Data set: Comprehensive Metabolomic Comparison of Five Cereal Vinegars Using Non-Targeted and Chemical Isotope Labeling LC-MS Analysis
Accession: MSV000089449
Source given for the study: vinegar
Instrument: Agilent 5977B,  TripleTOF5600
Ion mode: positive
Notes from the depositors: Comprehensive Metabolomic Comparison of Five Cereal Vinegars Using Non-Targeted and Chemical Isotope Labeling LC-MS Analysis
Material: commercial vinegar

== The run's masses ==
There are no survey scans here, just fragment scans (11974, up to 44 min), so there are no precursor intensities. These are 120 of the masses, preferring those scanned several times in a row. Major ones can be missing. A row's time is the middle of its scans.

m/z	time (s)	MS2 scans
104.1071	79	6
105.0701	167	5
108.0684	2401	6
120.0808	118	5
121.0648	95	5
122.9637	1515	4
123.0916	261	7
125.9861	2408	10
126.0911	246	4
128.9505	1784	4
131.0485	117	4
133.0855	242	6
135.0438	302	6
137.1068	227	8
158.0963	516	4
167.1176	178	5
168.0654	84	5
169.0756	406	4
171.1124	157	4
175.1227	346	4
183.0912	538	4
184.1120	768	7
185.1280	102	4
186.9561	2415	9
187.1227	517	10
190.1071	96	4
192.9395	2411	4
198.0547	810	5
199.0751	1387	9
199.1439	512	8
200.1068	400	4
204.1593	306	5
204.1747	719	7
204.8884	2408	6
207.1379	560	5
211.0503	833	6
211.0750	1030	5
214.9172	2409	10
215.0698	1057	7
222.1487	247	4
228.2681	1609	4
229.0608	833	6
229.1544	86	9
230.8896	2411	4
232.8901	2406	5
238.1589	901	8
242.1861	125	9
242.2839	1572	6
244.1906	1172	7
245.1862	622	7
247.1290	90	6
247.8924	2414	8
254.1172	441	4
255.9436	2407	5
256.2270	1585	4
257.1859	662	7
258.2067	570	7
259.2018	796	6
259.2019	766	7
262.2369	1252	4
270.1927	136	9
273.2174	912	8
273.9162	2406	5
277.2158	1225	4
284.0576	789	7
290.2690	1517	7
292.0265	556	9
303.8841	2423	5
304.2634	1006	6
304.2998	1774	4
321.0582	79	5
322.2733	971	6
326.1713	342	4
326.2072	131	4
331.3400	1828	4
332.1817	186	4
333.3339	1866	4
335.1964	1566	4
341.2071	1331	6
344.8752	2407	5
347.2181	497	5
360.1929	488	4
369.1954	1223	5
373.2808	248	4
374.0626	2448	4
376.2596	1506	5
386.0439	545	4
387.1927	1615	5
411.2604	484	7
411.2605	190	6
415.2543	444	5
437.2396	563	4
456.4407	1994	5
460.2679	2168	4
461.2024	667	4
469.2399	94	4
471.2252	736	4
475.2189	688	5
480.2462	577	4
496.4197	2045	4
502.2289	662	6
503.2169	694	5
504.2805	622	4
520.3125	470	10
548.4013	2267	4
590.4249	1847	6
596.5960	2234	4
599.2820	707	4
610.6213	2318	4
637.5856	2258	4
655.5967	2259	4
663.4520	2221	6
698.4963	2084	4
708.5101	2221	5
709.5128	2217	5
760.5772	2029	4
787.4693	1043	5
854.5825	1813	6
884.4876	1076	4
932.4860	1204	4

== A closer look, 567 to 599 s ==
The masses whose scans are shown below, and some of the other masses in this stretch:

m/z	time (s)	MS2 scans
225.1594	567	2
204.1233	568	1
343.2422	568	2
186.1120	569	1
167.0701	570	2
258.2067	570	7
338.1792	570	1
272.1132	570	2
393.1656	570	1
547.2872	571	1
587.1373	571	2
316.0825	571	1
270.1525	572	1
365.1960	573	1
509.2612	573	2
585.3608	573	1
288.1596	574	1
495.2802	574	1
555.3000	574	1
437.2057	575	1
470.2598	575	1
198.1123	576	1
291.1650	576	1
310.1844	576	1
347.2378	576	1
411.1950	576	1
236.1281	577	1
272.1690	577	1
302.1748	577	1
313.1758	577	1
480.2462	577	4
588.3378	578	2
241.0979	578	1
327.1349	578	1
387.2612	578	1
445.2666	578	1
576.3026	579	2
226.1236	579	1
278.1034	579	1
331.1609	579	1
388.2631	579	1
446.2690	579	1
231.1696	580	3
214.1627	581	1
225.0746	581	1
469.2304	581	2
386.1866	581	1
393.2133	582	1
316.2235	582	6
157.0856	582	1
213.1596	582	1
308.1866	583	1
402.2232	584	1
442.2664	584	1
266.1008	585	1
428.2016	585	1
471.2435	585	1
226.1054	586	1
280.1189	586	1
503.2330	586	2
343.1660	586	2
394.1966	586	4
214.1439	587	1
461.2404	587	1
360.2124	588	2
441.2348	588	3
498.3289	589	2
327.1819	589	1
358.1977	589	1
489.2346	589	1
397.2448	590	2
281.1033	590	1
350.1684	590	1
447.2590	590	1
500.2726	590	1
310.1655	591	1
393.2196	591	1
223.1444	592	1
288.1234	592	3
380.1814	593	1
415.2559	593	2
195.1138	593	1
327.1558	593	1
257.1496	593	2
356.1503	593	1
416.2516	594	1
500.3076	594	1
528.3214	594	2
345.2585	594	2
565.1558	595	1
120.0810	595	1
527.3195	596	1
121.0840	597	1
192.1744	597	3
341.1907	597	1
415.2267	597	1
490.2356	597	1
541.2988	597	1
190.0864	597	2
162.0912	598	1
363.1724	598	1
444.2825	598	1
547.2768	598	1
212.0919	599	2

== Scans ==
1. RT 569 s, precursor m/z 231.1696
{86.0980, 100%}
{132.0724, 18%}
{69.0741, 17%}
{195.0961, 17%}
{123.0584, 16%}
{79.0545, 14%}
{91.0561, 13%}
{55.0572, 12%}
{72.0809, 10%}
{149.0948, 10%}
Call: Ion C11H23N2O3+, likely [M+H]+ of C11H22N2O3; structure open. Some main peaks are unassigned, so the spectrum may be mixed.

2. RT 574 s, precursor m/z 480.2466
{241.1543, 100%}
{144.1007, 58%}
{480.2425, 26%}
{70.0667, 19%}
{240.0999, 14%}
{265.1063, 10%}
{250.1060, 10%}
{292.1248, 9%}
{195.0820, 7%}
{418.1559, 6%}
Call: Ion C22H34N5O7+, likely [M+H]+ of C22H33N5O7; structure open.
Assigned peaks: 480.2425 precursor; 292.1248 C9H18N5O6+; 241.1543 C12H21N2O3+; 195.0820 C14H11O+

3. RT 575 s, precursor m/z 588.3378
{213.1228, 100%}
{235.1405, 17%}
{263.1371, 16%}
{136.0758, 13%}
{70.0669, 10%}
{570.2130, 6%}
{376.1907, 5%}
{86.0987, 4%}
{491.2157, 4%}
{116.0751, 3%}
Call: Ion C30H46N5O7+, likely [M+H]+ of C30H45N5O7; structure open.
Assigned peaks: 235.1405 C8H19N4O4+; 213.1228 C10H17N2O3+; 136.0758 C8H10NO+
Structure candidates for C30H45N5O7 [M+H]+, most likely first: 14% CCC(C)C(NC(=O)C(NC(=O)C(N)Cc1ccc(O)cc1)C(C)C)C(=O)N1CCCC1C(=O)N1CCCC1C(=O)O (in silico); 7% CC(C)CC(NC(=O)C(NC(=O)C(N)Cc1ccc(O)cc1)C(C)C)C(=O)N1CCCC1C(=O)N1CCCC1C(=O)O (in silico); 79% not listed

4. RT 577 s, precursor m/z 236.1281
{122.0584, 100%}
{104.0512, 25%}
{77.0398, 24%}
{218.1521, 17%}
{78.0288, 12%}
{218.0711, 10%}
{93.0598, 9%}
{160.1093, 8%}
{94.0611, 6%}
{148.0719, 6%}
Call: Tentative composition C13H18NO3+. Some main peaks are unassigned, so the spectrum may be mixed.

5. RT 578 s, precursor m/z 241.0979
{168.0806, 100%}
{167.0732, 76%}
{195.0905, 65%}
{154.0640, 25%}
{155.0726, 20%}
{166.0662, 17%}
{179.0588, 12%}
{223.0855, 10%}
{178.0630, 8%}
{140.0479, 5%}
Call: Ion C14H13N2O2+, likely [M+H]+ of C14H12N2O2; structure open.
Assigned peaks: 223.0855 C14H11N2O+ loss of H2O; 168.0806 C12H10N+ loss of C2H3NO2; 167.0732 C12H9N+•; 166.0662 C12H8N+ loss of C2H5NO2; 155.0726 C11H9N+•
Structure candidates for C14H12N2O2 [M+H]+, most likely first: 35% 1-Ethyl-beta-carboline-3-carboxylic acid, CCc1nc(C(=O)O)cc2c1[nH]c1ccccc12; 65% not listed

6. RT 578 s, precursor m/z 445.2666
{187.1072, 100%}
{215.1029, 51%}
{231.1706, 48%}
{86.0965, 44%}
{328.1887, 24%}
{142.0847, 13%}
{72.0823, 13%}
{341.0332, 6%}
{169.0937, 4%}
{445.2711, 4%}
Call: Ion C20H37N4O7+, likely [M+H]+ of C20H36N4O7; structure open.
Assigned peaks: 445.2711 precursor; 231.1706 C11H23N2O3+; 215.1029 C9H15N2O4+; 187.1072 C8H15N2O3+; 86.0965 C5H12N+

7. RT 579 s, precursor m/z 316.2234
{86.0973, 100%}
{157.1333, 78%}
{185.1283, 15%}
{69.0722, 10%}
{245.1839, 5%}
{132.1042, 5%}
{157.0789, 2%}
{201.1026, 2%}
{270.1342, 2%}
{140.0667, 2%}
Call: Ion C15H30N3O4+, likely [M+H]+ of C15H29N3O4; structure open.
Assigned peaks: 185.1283 C9H17N2O2+; 157.1333 C8H17N2O+; 86.0973 C5H12N+
Structure candidates for C15H29N3O4 [M+H]+, most likely first: 8% Ala-Ile-Ile, CCC(C)C(NC(=O)C(NC(=O)C(C)N)C(C)CC)C(=O)O; 6% Ala-Ile-Leu, CCC(C)C(NC(=O)C(C)N)C(=O)NC(CC(C)C)C(=O)O; 5% Ala-Leu-Ile, CCC(C)C(NC(=O)C(CC(C)C)NC(=O)C(C)N)C(=O)O; 3% Ala-Leu-Leu, CC(C)CC(NC(=O)C(CC(C)C)NC(=O)C(C)N)C(=O)O; 78% not listed

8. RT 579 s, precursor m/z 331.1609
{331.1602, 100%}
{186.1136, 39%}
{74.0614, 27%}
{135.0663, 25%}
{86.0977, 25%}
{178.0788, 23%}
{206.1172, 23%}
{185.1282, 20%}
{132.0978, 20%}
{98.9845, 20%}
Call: Small ions: 86.0977 C5H12N+. No formula scored well. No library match.

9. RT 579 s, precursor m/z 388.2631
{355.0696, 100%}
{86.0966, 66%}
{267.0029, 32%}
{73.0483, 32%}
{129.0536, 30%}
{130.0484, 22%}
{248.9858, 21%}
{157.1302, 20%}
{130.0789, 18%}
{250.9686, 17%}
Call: Small ions: 86.0966 C5H12N+. No formula scored well. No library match.

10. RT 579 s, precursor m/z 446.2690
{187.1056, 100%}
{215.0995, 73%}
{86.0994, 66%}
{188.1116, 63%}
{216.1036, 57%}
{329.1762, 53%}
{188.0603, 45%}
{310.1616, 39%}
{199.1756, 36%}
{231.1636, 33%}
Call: The ion is C20H37N4O7+. What was isolated is the M+1 isotope of that ion.

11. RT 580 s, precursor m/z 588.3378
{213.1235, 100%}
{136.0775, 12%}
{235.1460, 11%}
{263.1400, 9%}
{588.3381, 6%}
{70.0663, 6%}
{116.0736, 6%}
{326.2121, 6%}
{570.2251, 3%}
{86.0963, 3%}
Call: Ion C30H46N5O7+, likely [M+H]+ of C30H45N5O7; structure open.
Assigned peaks: 588.3381 precursor; 326.2121 C21H28NO2+; 263.1400 C14H19N2O3+; 235.1460 C13H19N2O2+; 213.1235 C10H17N2O3+; 70.0663 C4H8N+
Structure candidates for C30H45N5O7 [M+H]+, most likely first: 14% CCC(C)C(NC(=O)C(NC(=O)C(N)Cc1ccc(O)cc1)C(C)C)C(=O)N1CCCC1C(=O)N1CCCC1C(=O)O (in silico); 7% CC(C)CC(NC(=O)C(NC(=O)C(N)Cc1ccc(O)cc1)C(C)C)C(=O)N1CCCC1C(=O)N1CCCC1C(=O)O (in silico); 79% not listed

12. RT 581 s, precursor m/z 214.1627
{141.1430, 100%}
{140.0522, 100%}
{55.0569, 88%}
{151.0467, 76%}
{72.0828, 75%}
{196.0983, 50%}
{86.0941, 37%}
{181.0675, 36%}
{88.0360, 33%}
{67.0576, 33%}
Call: Tentative composition C11H21N2O2+. What was isolated is the M+1 isotope of that ion.

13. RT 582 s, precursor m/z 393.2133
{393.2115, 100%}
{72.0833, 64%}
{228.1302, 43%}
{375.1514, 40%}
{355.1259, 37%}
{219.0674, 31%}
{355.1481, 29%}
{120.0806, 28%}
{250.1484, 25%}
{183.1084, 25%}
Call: Tentative composition C19H29N4O5+. Another ion of the same compound would help confirm this.

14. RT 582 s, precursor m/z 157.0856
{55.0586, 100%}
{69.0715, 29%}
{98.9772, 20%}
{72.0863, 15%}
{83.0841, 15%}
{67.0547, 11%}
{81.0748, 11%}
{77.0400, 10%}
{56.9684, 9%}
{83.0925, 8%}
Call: The ion is C8H13O3+. Some main peaks are unassigned, so the spectrum may be mixed.

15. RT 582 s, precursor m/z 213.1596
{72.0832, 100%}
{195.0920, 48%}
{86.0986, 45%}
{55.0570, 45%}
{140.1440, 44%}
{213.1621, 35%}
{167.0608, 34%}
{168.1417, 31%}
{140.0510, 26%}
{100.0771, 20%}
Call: The ion is C11H21N2O2+. Some main peaks are unassigned, so the spectrum may be mixed.

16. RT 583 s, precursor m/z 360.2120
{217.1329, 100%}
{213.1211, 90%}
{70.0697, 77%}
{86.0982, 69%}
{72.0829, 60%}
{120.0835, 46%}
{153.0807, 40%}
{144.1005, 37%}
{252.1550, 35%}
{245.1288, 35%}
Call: Tentative composition C16H30N3O6+. This spectrum alone may not be enough to confirm it.

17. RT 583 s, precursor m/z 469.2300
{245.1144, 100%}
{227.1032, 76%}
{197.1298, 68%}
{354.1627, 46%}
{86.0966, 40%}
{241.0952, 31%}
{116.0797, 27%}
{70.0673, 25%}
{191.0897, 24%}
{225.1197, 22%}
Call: Small ions: 86.0966 C5H12N+. No formula scored well. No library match.

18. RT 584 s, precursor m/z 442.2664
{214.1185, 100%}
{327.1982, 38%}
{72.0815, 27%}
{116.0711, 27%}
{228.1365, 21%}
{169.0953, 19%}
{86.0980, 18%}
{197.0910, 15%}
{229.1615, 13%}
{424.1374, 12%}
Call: Ion C20H36N5O6+, likely [M+H]+ of C20H35N5O6; structure open.
Assigned peaks: 214.1185 C9H16N3O3+; 169.0953 C6H11N5O+•; 116.0711 C5H10NO2+; 72.0815 C4H10N+

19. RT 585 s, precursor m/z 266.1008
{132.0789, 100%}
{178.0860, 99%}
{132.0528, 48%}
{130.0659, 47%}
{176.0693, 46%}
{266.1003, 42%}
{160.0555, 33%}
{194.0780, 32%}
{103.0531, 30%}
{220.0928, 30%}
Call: Small ions: 130.0659 C9H8N+. No formula scored well. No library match.

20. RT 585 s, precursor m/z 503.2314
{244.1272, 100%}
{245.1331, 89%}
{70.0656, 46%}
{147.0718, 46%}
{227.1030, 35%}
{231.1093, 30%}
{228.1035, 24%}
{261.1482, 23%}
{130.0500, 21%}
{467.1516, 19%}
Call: Tentatively NC(=O)CCC(NC(=O)C1CCCN1C(=O)C(Cc1ccccc1)NC(=O)C1CCC(=O)N1)C(=O)O or a related isomer (C24H31N5O7, [M+H]+). What was isolated is the M+1 isotope of that ion.

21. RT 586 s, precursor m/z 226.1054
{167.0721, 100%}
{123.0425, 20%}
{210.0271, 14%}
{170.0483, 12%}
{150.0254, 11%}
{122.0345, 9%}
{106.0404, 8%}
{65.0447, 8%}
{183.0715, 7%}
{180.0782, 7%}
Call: No formula scored well. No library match.

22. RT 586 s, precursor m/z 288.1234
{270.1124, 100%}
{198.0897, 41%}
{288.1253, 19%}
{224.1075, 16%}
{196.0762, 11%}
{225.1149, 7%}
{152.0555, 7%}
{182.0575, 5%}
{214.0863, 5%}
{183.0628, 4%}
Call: Ion C16H18NO4+, likely [M+H]+ of C16H17NO4; structure open.
Assigned peaks: 288.1253 precursor; 270.1124 C16H16NO3+ loss of H2O; 224.1075 C15H14NO+ loss of CH2O2 + H2O; 214.0863 C13H12NO2+ loss of C3H6O2; 198.0897 C10H14O4+•; 196.0762 C13H10NO+ loss of C3H8O3

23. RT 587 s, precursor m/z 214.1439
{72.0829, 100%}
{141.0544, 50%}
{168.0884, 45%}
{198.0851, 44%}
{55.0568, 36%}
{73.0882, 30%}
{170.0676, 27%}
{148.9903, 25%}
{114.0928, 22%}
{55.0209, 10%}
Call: Tentative composition C11H20NO3+. Some main peaks are unassigned, so the spectrum may be mixed.

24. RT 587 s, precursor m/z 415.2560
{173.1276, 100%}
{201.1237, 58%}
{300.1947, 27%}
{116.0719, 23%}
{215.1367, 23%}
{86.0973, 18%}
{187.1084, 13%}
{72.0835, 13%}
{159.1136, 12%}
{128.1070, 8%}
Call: Ion C19H35N4O6+, likely [M+H]+ of C19H34N4O6; structure open.
Assigned peaks: 201.1237 C9H17N2O3+; 187.1084 C8H15N2O3+; 173.1276 C8H17N2O2+; 159.1136 C7H15N2O2+; 128.1070 C7H14NO+; 116.0719 C5H10NO2+; 86.0973 C5H12N+

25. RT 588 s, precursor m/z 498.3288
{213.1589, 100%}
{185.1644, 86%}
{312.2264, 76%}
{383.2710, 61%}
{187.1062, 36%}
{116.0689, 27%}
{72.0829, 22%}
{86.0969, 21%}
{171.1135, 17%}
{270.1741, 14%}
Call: Ion C24H44N5O6+, likely [M+H]+ of C24H43N5O6; structure open.
Assigned peaks: 383.2710 C22H33N5O+•; 270.1741 C17H22N2O+•; 185.1644 C10H21N2O+; 171.1135 C8H15N2O2+; 86.0969 C5H12N+

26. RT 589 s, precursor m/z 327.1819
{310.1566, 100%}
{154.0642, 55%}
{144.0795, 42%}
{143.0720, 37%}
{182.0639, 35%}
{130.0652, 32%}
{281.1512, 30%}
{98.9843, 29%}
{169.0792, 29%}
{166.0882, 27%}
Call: Precursor loses NH3 to 310.1566. Small ions: 130.0652 C9H8N+. No formula scored well. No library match.

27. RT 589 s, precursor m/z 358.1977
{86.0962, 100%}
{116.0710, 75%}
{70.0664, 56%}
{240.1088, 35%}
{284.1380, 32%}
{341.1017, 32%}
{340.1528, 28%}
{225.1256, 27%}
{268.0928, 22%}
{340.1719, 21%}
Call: Tentative composition C16H28N3O6+.

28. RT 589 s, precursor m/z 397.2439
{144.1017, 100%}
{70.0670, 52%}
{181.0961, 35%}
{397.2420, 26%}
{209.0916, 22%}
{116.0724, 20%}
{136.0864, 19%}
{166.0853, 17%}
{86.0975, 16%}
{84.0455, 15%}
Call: The ion is C19H33N4O5+. Another ion of the same compound would help confirm this.
Assigned peaks: 397.2420 precursor; 209.0916 C10H13N2O3+; 181.0961 C9H13N2O2+; 166.0853 C7H10N4O+•; 144.1017 C7H14NO2+; 136.0864 C7H10N3+; 86.0975 C5H12N+; 84.0455 C4H6NO+

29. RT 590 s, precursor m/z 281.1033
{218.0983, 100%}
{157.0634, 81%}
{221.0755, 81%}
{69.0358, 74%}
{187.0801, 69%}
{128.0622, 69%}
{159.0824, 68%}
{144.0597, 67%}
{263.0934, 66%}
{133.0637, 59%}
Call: Precursor loses H2O to 263.0934. No formula scored well. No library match.

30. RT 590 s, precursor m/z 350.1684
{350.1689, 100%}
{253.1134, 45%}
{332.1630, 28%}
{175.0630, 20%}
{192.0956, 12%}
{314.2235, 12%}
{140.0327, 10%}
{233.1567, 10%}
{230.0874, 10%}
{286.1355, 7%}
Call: No formula scored well. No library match.

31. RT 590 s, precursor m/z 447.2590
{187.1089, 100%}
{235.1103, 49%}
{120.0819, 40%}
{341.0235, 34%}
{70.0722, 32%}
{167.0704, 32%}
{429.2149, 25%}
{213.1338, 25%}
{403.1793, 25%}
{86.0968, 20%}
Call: Tentative composition C23H35N4O5+.
Assigned peaks: 235.1103 C15H13N3+•; 213.1338 C9H17N4O2+; 187.1089 C8H15N2O3+; 167.0704 C9H11O3+; 120.0819 C8H10N+; 86.0968 C5H12N+

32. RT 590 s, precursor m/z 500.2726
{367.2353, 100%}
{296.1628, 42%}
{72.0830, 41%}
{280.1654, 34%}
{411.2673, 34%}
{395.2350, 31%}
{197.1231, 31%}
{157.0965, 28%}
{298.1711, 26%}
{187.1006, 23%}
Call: No formula scored well. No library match.

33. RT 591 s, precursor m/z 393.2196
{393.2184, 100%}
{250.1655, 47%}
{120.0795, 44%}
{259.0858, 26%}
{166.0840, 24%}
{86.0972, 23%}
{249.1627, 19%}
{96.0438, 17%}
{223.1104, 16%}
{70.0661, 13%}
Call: Tentative composition C20H30N3O5+. What was isolated is the M+1 isotope of that ion.

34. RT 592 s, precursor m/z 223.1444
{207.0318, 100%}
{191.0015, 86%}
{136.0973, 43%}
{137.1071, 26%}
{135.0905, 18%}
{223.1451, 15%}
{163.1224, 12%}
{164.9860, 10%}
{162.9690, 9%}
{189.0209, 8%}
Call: The ion is C12H19N2O2+. Some main peaks are unassigned, so the spectrum may be mixed.

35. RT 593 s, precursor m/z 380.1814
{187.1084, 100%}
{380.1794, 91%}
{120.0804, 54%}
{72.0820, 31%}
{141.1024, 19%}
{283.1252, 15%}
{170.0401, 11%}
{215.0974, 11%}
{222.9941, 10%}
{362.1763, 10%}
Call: Ion C18H26N3O6+, likely [M+H]+ of C18H25N3O6; structure open.
Assigned peaks: 380.1794 precursor; 187.1084 C8H15N2O3+; 141.1024 C7H13N2O+; 120.0804 C8H10N+; 72.0820 C4H10N+
Structure candidates for C18H25N3O6 [M+H]+, most likely first: 15% Val-Asp-Phe, CC(C)C(N)C(=O)NC(CC(=O)O)C(=O)NC(Cc1ccccc1)C(=O)O; 15% Asp-Val-Phe, CC(C)C(NC(=O)C(N)CC(=O)O)C(=O)NC(Cc1ccccc1)C(=O)O; 5% Val-Phe-Asp, CC(C)C(N)C(=O)NC(Cc1ccccc1)C(=O)NC(CC(=O)O)C(=O)O; 5% Phe-Val-Asp, CC(C)C(NC(=O)C(N)Cc1ccccc1)C(=O)NC(CC(=O)O)C(=O)O; 60% not listed

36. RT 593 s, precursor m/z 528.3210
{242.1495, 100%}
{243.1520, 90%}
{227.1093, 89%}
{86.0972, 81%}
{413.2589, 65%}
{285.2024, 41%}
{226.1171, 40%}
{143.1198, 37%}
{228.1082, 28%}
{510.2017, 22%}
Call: Ion C24H43N6O7+, likely [M+H]+ of C24H42N6O7; structure open. What was isolated is the M+1 isotope of that ion.

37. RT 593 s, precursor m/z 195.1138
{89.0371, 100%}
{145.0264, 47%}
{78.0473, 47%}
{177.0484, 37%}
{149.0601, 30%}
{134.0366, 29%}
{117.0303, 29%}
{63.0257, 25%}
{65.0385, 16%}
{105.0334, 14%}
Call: Tentative composition C10H15N2O2+. This spectrum alone may not be enough to confirm it.

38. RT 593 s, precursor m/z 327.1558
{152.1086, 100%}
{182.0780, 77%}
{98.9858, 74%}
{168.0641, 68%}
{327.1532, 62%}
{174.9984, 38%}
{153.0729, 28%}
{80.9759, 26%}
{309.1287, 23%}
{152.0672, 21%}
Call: No formula scored well. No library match.

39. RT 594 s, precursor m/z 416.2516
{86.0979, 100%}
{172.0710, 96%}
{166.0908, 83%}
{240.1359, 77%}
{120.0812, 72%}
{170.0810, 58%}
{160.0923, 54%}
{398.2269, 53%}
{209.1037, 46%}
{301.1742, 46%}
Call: Small ions: 172.0710 C6H10N3O3+, 120.0812 C8H10N+. No formula scored well. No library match.

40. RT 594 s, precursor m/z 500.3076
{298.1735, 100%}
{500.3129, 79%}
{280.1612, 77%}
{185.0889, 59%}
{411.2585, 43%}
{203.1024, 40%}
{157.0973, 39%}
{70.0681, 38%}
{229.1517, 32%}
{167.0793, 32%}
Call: No formula scored well. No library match.

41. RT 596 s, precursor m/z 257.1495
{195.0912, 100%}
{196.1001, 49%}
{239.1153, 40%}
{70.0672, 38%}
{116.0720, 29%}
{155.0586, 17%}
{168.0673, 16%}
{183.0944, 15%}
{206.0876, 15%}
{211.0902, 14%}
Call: Tentative composition C12H21N2O4+. Some main peaks are unassigned, so the spectrum may be mixed.

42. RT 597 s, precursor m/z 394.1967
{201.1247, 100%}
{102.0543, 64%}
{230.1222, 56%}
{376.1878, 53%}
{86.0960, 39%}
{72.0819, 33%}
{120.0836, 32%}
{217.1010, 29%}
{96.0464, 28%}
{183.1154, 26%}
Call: Precursor loses H2O to 376.1878. Small ions: 102.0543 C4H8NO2+, 86.0960 C5H12N+, 72.0819 C4H10N+. No formula scored well. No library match.

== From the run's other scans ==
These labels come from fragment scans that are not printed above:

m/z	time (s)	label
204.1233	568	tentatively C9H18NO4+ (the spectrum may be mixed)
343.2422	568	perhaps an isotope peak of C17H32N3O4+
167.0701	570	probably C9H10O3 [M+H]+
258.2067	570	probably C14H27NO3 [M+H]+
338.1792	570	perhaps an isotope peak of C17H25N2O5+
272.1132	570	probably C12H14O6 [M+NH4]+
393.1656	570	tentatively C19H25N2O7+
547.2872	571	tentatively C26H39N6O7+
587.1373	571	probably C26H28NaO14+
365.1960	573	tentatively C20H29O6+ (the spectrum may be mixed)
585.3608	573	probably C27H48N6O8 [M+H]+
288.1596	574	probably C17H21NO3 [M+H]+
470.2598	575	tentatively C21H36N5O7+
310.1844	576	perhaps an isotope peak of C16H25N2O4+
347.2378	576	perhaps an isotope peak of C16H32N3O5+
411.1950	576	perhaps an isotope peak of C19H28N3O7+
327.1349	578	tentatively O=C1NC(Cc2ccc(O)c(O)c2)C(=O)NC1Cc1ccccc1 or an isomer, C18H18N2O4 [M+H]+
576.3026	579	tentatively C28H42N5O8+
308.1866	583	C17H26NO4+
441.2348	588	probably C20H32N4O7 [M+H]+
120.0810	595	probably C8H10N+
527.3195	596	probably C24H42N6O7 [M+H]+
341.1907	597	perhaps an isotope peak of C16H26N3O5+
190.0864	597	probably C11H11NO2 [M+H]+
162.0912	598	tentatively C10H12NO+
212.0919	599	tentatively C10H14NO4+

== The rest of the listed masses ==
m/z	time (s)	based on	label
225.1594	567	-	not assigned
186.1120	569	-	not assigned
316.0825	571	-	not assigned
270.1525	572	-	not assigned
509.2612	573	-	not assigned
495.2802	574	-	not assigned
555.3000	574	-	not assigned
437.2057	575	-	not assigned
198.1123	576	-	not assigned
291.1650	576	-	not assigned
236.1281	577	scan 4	tentatively C13H18NO3+ (the spectrum may be mixed)
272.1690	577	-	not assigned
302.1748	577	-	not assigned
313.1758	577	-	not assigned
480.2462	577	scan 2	probably C22H33N5O7 [M+H]+
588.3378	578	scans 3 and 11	probably C30H45N5O7 [M+H]+
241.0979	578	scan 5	probably C14H12N2O2 [M+H]+
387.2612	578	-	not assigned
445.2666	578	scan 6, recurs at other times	probably C20H36N4O7 [M+H]+ (perhaps background, or a peak's tail)
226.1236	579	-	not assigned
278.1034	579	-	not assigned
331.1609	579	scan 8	not assigned
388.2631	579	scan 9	not assigned
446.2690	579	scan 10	perhaps an isotope peak of C20H37N4O7+
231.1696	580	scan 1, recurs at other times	probably C11H22N2O3 [M+H]+ (the spectrum may be mixed) (perhaps background, or a peak's tail)
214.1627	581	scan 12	perhaps an isotope peak of C11H21N2O2+
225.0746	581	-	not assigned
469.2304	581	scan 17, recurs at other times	not assigned (perhaps background, or a peak's tail)
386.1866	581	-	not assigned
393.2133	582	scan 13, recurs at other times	tentatively C19H29N4O5+ (perhaps background, or a peak's tail)
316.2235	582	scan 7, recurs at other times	probably C15H29N3O4 [M+H]+ (perhaps background, or a peak's tail)
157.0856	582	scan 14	probably C8H13O3+ (the spectrum may be mixed)
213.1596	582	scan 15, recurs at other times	probably C11H21N2O2+ (the spectrum may be mixed) (perhaps background, or a peak's tail)
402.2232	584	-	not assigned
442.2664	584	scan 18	probably C20H35N5O6 [M+H]+
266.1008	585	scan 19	not assigned
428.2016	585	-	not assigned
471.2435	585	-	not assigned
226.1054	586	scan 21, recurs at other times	not assigned (perhaps background, or a peak's tail)
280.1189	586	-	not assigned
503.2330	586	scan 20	perhaps an isotope peak of C24H32N5O7+
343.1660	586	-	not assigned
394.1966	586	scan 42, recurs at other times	not assigned (perhaps background, or a peak's tail)
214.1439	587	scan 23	tentatively C11H20NO3+ (the spectrum may be mixed)
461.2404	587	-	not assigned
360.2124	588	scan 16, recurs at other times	tentatively C16H30N3O6+ (perhaps background, or a peak's tail)
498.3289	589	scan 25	probably C24H43N5O6 [M+H]+
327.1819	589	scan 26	not assigned
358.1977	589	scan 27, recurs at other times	tentatively C16H28N3O6+ (perhaps background, or a peak's tail)
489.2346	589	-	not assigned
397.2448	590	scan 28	probably C19H33N4O5+
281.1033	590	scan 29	not assigned
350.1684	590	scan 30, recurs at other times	not assigned (perhaps background, or a peak's tail)
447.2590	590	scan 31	tentatively C23H35N4O5+
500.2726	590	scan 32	not assigned
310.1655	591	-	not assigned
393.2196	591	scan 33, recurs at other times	perhaps an isotope peak of C20H30N3O5+ (perhaps background, or a peak's tail)
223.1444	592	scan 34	probably C12H19N2O2+ (the spectrum may be mixed)
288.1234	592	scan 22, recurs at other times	probably C16H17NO4 [M+H]+ (perhaps background, or a peak's tail)
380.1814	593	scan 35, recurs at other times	probably C18H25N3O6 [M+H]+ (perhaps background, or a peak's tail)
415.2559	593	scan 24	probably C19H34N4O6 [M+H]+
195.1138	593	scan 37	tentatively C10H15N2O2+
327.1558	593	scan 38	not assigned
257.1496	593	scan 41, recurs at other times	tentatively C12H21N2O4+ (the spectrum may be mixed) (perhaps background, or a peak's tail)
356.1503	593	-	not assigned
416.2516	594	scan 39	not assigned
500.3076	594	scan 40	not assigned
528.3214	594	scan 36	perhaps an isotope peak of C24H43N6O7+
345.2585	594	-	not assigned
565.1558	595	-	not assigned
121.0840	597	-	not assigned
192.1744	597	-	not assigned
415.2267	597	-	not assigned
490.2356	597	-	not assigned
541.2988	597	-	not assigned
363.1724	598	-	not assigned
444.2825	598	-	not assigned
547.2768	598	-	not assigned